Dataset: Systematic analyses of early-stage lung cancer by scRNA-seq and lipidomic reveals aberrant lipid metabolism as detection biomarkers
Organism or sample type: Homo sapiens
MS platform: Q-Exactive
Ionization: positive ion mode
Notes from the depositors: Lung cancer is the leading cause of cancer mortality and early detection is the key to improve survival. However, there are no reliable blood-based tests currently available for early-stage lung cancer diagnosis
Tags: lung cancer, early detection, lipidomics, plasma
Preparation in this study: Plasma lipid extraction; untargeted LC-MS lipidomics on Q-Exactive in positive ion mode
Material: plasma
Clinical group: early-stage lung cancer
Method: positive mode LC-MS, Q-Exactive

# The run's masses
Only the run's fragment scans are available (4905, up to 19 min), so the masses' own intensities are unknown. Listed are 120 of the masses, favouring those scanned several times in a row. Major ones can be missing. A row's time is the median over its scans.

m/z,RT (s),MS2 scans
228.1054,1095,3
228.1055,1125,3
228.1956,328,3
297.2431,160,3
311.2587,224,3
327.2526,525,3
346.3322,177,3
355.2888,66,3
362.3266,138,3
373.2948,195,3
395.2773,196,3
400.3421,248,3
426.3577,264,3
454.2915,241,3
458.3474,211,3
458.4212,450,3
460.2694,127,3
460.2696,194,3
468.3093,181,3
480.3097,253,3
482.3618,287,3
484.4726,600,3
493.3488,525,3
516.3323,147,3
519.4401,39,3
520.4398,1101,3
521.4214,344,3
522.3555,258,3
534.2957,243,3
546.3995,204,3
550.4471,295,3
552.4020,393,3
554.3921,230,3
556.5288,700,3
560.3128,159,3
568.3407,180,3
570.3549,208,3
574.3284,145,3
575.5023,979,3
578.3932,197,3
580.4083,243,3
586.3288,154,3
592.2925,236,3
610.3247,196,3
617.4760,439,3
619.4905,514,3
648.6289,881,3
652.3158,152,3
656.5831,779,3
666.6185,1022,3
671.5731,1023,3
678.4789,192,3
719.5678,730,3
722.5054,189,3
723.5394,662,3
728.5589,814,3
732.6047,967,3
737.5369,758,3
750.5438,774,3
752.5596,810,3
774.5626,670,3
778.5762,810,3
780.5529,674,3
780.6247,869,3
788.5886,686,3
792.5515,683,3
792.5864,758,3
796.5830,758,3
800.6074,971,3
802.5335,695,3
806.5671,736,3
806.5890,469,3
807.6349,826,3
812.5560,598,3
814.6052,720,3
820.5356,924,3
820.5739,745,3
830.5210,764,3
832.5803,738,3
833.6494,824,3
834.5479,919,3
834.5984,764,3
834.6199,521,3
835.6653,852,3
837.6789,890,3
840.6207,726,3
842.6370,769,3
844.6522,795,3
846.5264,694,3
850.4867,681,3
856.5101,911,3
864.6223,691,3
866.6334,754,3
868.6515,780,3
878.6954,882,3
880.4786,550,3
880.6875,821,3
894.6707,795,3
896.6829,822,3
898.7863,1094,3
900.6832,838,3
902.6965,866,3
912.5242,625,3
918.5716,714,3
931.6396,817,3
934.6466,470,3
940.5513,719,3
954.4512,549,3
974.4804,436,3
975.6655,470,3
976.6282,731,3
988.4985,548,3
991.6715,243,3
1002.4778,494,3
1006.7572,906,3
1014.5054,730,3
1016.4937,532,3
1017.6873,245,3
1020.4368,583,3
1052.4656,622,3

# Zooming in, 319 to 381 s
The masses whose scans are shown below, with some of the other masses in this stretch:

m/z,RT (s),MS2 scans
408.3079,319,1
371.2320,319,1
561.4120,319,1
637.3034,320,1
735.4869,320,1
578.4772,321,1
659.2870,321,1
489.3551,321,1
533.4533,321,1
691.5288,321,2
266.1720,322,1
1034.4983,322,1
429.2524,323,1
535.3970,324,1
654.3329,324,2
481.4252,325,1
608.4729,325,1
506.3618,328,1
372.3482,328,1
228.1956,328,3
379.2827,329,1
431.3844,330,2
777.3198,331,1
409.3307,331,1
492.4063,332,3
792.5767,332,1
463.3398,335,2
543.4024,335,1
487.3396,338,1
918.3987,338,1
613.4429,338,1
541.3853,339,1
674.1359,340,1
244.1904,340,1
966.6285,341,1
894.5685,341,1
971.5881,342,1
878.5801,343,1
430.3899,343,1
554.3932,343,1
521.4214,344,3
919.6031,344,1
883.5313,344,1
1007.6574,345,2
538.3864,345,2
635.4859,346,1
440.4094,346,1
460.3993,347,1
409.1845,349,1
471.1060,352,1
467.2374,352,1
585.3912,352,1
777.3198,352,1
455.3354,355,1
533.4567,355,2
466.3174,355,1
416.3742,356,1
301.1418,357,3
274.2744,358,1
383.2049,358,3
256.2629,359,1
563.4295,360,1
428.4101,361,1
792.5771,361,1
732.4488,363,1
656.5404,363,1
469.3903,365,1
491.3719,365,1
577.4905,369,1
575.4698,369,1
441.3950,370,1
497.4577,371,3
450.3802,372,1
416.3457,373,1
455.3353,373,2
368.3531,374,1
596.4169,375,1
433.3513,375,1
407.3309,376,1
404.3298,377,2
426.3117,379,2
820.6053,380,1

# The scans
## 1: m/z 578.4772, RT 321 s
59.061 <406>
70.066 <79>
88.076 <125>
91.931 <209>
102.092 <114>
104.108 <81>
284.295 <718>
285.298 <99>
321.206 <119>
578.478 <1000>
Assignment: By mass alone: 104.108 C5H14NO+, 88.076 C4H10NO+, 70.066 C4H8N+, 59.061 C2H7N2+. Formula: undetermined. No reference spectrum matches.

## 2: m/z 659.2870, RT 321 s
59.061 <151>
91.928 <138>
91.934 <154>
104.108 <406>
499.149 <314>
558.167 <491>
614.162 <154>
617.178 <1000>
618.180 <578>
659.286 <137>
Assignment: By mass alone: 104.108 C5H14NO+, 59.061 C2H7N2+. Often a marker: 104.108 (choline); isomers are possible. Formula: undetermined. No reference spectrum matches.

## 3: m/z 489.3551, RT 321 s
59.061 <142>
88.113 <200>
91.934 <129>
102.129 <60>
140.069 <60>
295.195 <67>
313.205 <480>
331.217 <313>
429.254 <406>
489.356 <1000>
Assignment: Ion formula probably C28H50NaO5+. This ion alone may not settle the call.

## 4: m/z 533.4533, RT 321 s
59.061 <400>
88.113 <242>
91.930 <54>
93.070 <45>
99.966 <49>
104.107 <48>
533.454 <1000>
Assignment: The ion is C32H62NaO4+. This ion alone may not settle the call.

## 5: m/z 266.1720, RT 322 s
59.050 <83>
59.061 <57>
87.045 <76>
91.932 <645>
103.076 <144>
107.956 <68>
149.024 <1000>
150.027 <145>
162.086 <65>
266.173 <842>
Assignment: The ion is C13H25NNaO3+. This ion alone may not settle the call. Much of the strong signal is not assigned to this ion.

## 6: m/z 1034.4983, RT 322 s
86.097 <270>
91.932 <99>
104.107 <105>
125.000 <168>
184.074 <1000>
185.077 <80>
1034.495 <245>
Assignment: By mass alone: 104.107 C5H14NO+, 86.097 C5H12N+. Formula: undetermined. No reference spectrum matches.

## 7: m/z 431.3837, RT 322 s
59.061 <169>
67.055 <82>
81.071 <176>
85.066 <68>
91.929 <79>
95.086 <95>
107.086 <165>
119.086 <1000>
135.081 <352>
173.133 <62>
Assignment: By mass alone: 119.086 C9H11+, 107.086 C8H11+, 95.086 C7H11+, 81.071 C6H9+, 59.061 C2H7N2+. Tentative formulas, best first: C24H51N2O4+ 0.39. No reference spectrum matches.

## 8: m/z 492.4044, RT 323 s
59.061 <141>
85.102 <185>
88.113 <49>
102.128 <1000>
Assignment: Ion formula probably C30H54NO4+. Estimated probability 0.81.

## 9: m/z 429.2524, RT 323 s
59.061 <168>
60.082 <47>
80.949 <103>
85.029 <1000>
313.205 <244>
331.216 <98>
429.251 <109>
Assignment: By mass alone: 85.029 C4H5O2+, 59.061 C2H7N2+. Often a marker: 85.029 (the acylcarnitine marker); isomers are possible. Tentative formulas, best first: C28H33N2O2+ 0.16. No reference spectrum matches.

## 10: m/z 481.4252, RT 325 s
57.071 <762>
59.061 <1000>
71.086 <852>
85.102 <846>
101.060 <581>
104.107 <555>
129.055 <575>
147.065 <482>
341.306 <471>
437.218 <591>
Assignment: By mass alone: 104.107 C5H14NO+, 85.102 C6H13+, 71.086 C5H11+, 59.061 C2H7N2+, 57.071 C4H9+. Often a marker: 104.107 (choline); isomers are possible. Formula: undetermined. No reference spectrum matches.

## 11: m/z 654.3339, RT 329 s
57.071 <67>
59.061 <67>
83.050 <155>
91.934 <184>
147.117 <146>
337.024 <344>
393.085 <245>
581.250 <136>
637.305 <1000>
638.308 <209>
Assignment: [M+NH4]+ of C33H50O8P2; best candidate, uncertain: CC(C)(C)c1ccc(OP2(=O)OCC3(CO2)COP(=O)(Oc2ccc(C(C)(C)C)cc2C(C)(C)C)OC3)c(C(C)(C)C)c1. Estimated probability 0.61.
Candidates for C33H50O8P2 [M+NH4]+, with the chance of each:
- CC(C)(C)c1ccc(OP2(=O)OCC3(CO2)COP(=O)(Oc2ccc(C(C)(C)C)cc2C(C)(C)C)OC3)c(C(C)(C)C)c1 0.61
- other 0.39

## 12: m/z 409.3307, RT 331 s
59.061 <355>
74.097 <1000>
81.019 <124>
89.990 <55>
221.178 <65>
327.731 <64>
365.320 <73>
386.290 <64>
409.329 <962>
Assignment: By mass alone: 74.097 C4H12N+, 59.061 C2H7N2+. Formula: undetermined. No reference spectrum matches.

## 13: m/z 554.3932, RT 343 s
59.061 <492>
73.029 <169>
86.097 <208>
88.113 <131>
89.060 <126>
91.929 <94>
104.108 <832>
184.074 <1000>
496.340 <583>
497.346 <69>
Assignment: Ion formula probably C26H57N3O7P+. Estimated probability 0.72.

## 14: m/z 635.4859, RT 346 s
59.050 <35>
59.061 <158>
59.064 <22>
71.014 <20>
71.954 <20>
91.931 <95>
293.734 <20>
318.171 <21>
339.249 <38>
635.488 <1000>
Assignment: By mass alone: 71.014 C3H3O2+, 59.061 C2H7N2+, 59.050 C3H7O+. Formula: undetermined. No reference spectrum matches.

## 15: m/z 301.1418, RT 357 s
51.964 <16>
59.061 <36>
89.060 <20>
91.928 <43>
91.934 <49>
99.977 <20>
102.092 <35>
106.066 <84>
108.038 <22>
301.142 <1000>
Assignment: By mass alone: 106.066 C7H8N+, 89.060 C4H9O2+, 59.061 C2H7N2+. Often a marker: 89.060 (polyethylene glycol unit); isomers are possible. Formula: undetermined. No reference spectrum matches.

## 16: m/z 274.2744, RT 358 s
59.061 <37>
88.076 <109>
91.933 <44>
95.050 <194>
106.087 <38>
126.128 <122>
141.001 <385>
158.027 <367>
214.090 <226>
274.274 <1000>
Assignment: The ion is C16H36NO2+.

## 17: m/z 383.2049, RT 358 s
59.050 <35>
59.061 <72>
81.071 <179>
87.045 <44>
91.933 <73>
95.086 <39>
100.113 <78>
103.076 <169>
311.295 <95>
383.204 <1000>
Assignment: [M+Na]+ of C18H32O7, probably Tributyl citrate, CCCCOC(=O)CC(O)(CC(=O)OCCCC)C(=O)OCCCC. This scan alone may not settle the call. Estimated probability 0.72.
Candidates for C18H32O7 [M+Na]+, with the chance of each:
- Tributyl citrate, CCCCOC(=O)CC(O)(CC(=O)OCCCC)C(=O)OCCCC 0.72
- other 0.28

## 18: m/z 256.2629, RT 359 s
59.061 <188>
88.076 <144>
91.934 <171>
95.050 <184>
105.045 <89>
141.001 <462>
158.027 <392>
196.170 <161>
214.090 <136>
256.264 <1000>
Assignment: Ion formula probably C16H34NO+. Much of the strong signal is not assigned to this ion.

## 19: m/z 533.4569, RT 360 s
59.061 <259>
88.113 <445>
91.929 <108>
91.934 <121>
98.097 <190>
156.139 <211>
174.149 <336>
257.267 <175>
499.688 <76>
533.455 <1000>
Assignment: Ion formula probably C32H62NaO4+. This ion alone may not settle the call. Much of the strong signal is not assigned to this ion.

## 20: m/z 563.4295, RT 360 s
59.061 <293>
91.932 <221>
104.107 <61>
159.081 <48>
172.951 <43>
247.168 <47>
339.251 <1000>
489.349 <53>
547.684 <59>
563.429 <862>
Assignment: By mass alone: 104.107 C5H14NO+, 59.061 C2H7N2+. Formula: undetermined. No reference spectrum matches.

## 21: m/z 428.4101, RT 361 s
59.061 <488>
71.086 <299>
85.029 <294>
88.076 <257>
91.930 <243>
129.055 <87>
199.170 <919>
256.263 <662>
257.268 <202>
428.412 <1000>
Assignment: By mass alone: 88.076 C4H10NO+, 85.029 C4H5O2+, 71.086 C5H11+, 59.061 C2H7N2+. Formula: undetermined. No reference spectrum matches.

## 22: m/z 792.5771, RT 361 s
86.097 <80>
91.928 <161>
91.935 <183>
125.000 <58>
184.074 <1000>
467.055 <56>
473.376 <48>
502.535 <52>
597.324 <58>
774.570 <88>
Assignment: Likely the lipid PC 34:1;O2 (C42H82NO10P, [M+H]+). Estimated probability 0.89.

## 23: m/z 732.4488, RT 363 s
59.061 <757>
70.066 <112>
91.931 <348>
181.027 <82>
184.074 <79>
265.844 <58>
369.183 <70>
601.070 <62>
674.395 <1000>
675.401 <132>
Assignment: By mass alone: 70.066 C4H8N+, 59.061 C2H7N2+. Formula: undetermined. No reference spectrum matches.

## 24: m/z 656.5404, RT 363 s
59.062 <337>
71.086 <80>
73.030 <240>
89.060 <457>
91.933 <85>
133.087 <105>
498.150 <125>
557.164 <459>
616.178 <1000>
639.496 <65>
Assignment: By mass alone: 89.060 C4H9O2+, 73.030 C3H5O2+, 71.086 C5H11+, 59.062 C2H7N2+. Often a marker: 89.060 (polyethylene glycol unit); isomers are possible. Formula: undetermined. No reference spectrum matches.

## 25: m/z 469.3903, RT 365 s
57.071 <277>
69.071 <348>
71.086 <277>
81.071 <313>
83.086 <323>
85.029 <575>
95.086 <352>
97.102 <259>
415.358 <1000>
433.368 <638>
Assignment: Mass differences fit 3 H2O to 415.358. Ion formula probably C28H53O5+. This scan alone may not settle the call. Estimated probability 0.72.

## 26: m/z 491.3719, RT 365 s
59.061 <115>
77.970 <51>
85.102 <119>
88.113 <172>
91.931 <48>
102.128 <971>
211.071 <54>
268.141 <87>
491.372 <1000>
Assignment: Ion formula probably C28H52NaO5+. This ion alone may not settle the call.

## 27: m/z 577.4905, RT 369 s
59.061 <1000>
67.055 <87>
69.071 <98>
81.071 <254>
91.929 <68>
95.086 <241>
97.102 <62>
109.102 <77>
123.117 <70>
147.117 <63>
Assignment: By mass alone: 95.086 C7H11+, 81.071 C6H9+, 69.071 C5H9+, 67.055 C5H7+, 59.061 C2H7N2+. Tentative formulas, best first: C35H65N2O4+ 0.10. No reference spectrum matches.

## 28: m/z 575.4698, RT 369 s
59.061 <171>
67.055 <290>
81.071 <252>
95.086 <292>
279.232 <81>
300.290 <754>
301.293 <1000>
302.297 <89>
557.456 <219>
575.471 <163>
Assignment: Ion formula probably C36H63O5+. The call may need more than this one scan. Much of the strong signal is not assigned to this ion.

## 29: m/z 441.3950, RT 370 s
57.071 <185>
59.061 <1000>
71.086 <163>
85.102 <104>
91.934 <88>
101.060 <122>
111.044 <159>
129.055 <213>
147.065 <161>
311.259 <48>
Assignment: Likely formula C27H52O4 ([M+H]+, ion C27H53O4+). Estimated probability 0.89.
Candidates for C27H52O4 [M+H]+, with the chance of each:
- CCCCCCCCCCCCCOC(=O)CCCCC(=O)OCCCCCCCC (in silico) 0.14
- other 0.86

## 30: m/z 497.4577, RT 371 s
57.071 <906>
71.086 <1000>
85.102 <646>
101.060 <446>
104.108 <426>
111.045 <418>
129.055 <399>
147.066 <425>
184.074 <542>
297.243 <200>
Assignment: By mass alone: 104.108 C5H14NO+, 85.102 C6H13+, 71.086 C5H11+, 57.071 C4H9+. Often a marker: 104.108 (choline); isomers are possible. Formula: undetermined. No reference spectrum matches.

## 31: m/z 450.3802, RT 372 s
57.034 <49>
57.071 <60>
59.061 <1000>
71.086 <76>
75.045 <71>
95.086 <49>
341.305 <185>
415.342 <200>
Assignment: Mass differences fit H2O + NH3 to 415.342. Ion formula probably C24H52NO6+. Much of the strong signal is not assigned to this ion.

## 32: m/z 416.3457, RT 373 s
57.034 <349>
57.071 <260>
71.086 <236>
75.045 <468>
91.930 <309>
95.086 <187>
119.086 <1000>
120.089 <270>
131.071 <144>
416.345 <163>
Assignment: Ion formula probably C24H47O5+.

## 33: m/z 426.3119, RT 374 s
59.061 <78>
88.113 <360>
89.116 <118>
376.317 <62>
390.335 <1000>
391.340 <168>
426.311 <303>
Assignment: Mass differences fit HCl to 390.335. By mass alone: 88.113 C5H14N+, 59.061 C2H7N2+. Formula: undetermined. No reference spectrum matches.

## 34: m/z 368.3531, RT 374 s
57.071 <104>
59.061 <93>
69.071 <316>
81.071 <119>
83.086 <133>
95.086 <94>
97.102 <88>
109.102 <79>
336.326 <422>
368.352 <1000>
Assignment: Likely formula C23H45NO2 ([M+H]+, ion C23H46NO2+). This scan alone may not settle the call. Estimated probability 0.86.

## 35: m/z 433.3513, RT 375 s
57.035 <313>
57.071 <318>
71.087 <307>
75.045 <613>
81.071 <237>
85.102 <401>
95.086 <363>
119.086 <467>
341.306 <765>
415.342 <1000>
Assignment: Mass differences fit H2O to 415.342. [M+H]+ of C24H48O6; a weak lead is 3-(2,3-Dihydroxypropoxy)-2-hydroxypropyl stearate, CCCCCCCCCCCCCCCCCC(=O)OCC(O)COCC(O)CO or something close to it. Estimated probability 0.52. Class: Glycerolipids.
Candidates for C24H48O6 [M+H]+, with the chance of each:
- 3-(2,3-Dihydroxypropoxy)-2-hydroxypropyl stearate, CCCCCCCCCCCCCCCCCC(=O)OCC(O)COCC(O)CO 0.40
- CCCCCCCCCCCCCCCCCC(=O)OC(CO)COCC(O)CO 0.04
- [2-(2,3-dihydroxypropoxy)-3-hydroxypropyl] octadecanoate, CCCCCCCCCCCCCCCCCC(=O)OCC(CO)OCC(O)CO 0.03
- other 0.53

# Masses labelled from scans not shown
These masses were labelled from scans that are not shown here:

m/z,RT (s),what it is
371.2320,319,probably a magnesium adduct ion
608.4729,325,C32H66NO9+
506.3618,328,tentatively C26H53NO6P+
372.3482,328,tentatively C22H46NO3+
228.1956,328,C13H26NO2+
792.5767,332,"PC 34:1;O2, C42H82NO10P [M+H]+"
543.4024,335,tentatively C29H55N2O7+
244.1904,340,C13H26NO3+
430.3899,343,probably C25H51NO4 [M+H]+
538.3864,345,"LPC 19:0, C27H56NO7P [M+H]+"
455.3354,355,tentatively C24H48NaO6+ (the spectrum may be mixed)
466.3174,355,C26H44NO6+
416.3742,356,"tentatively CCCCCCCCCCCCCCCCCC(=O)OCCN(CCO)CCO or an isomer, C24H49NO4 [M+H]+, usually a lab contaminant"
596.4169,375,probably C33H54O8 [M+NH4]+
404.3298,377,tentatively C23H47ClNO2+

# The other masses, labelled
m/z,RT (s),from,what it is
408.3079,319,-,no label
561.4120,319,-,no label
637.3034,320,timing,"probably [M+H]+ of the molecule that gives 654.3329 (C33H50O8P2), usually a lab contaminant"
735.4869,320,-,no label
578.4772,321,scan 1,no label
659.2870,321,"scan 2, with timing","probably [M+Na]+ of the molecule that gives 654.3329 (C33H50O8P2), usually a lab contaminant"
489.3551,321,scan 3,tentatively C28H50NaO5+
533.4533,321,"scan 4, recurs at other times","probably C32H62NaO4+ (perhaps background, or a peak's tail)"
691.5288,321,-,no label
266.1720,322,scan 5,probably C13H25NNaO3+ (the spectrum may be mixed)
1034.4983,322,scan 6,no label
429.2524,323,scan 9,no label
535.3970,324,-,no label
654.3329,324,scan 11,"tentatively CC(C)(C)c1ccc(OP2(=O)OCC3(CO2)COP(=O)(Oc2ccc(C(C)(C)C)cc2C(C)(C)C)OC3)c(C(C)(C)C)c1, C33H50O8P2 [M+NH4]+, usually a lab contaminant"
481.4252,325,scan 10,no label
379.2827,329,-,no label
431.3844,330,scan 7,no label
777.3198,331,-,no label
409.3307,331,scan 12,no label
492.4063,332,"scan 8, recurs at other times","tentatively C30H54NO4+ (perhaps background, or a peak's tail)"
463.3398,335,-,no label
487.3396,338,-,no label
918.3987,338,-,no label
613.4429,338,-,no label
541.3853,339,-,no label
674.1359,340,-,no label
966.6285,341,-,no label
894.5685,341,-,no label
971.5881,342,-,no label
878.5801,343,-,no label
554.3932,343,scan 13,tentatively C26H57N3O7P+
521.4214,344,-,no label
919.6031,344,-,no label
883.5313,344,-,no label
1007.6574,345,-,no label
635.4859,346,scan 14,no label
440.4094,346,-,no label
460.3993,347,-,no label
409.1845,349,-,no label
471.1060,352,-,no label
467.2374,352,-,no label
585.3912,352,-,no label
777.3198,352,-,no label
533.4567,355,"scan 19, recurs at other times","tentatively C32H62NaO4+ (the spectrum may be mixed) (perhaps background, or a peak's tail)"
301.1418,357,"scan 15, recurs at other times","no label (perhaps background, or a peak's tail)"
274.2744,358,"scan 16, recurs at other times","probably C16H36NO2+ (perhaps background, or a peak's tail)"
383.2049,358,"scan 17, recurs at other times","likely Tributyl citrate, C18H32O7 [M+Na]+, usually a lab contaminant (perhaps background, or a peak's tail)"
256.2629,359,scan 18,tentatively C16H34NO+ (the spectrum may be mixed)
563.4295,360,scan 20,no label
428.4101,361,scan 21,no label
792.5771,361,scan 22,"likely PC 34:1;O2, C42H82NO10P [M+H]+"
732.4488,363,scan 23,no label
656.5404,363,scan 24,no label
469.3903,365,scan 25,tentatively C28H53O5+
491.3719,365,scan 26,tentatively C28H52NaO5+
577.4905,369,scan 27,no label
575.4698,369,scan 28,tentatively C36H63O5+ (the spectrum may be mixed)
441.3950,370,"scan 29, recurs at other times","probably C27H52O4 [M+H]+ (perhaps background, or a peak's tail)"
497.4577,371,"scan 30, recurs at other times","no label (perhaps background, or a peak's tail)"
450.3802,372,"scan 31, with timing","probably [M+NH4]+ of the molecule that gives 433.3513 (C24H48O6), usually a lab contaminant"
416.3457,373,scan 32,perhaps an isotope peak of C24H47O5+
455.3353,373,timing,"probably [M+Na]+ of the molecule that gives 433.3513 (C24H48O6), usually a lab contaminant"
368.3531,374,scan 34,probably C23H45NO2 [M+H]+
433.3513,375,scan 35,"tentatively 3-(2,3-Dihydroxypropoxy)-2-hydroxypropyl stearate or an isomer, C24H48O6 [M+H]+, usually a lab contaminant"
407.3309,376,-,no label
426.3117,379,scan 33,no label
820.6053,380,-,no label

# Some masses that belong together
- At 324 s, 3 masses probably come from one molecule, tentatively CC(C)(C)c1ccc(OP2(=O)OCC3(CO2)COP(=O)(Oc2ccc(C(C)(C)C)cc2C(C)(C)C)OC3)c(C(C)(C)C)c1 (C33H50O8P2), usually a lab contaminant: 654.3329 [M+NH4]+, 637.3034 [M+H]+ and 659.2870 [M+Na]+.
- At 375 s, 3 masses probably come from one molecule, tentatively 3-(2,3-Dihydroxypropoxy)-2-hydroxypropyl stearate or an isomer (C24H48O6), usually a lab contaminant: 433.3513 [M+H]+, 455.3353 [M+Na]+ and 450.3802 [M+NH4]+.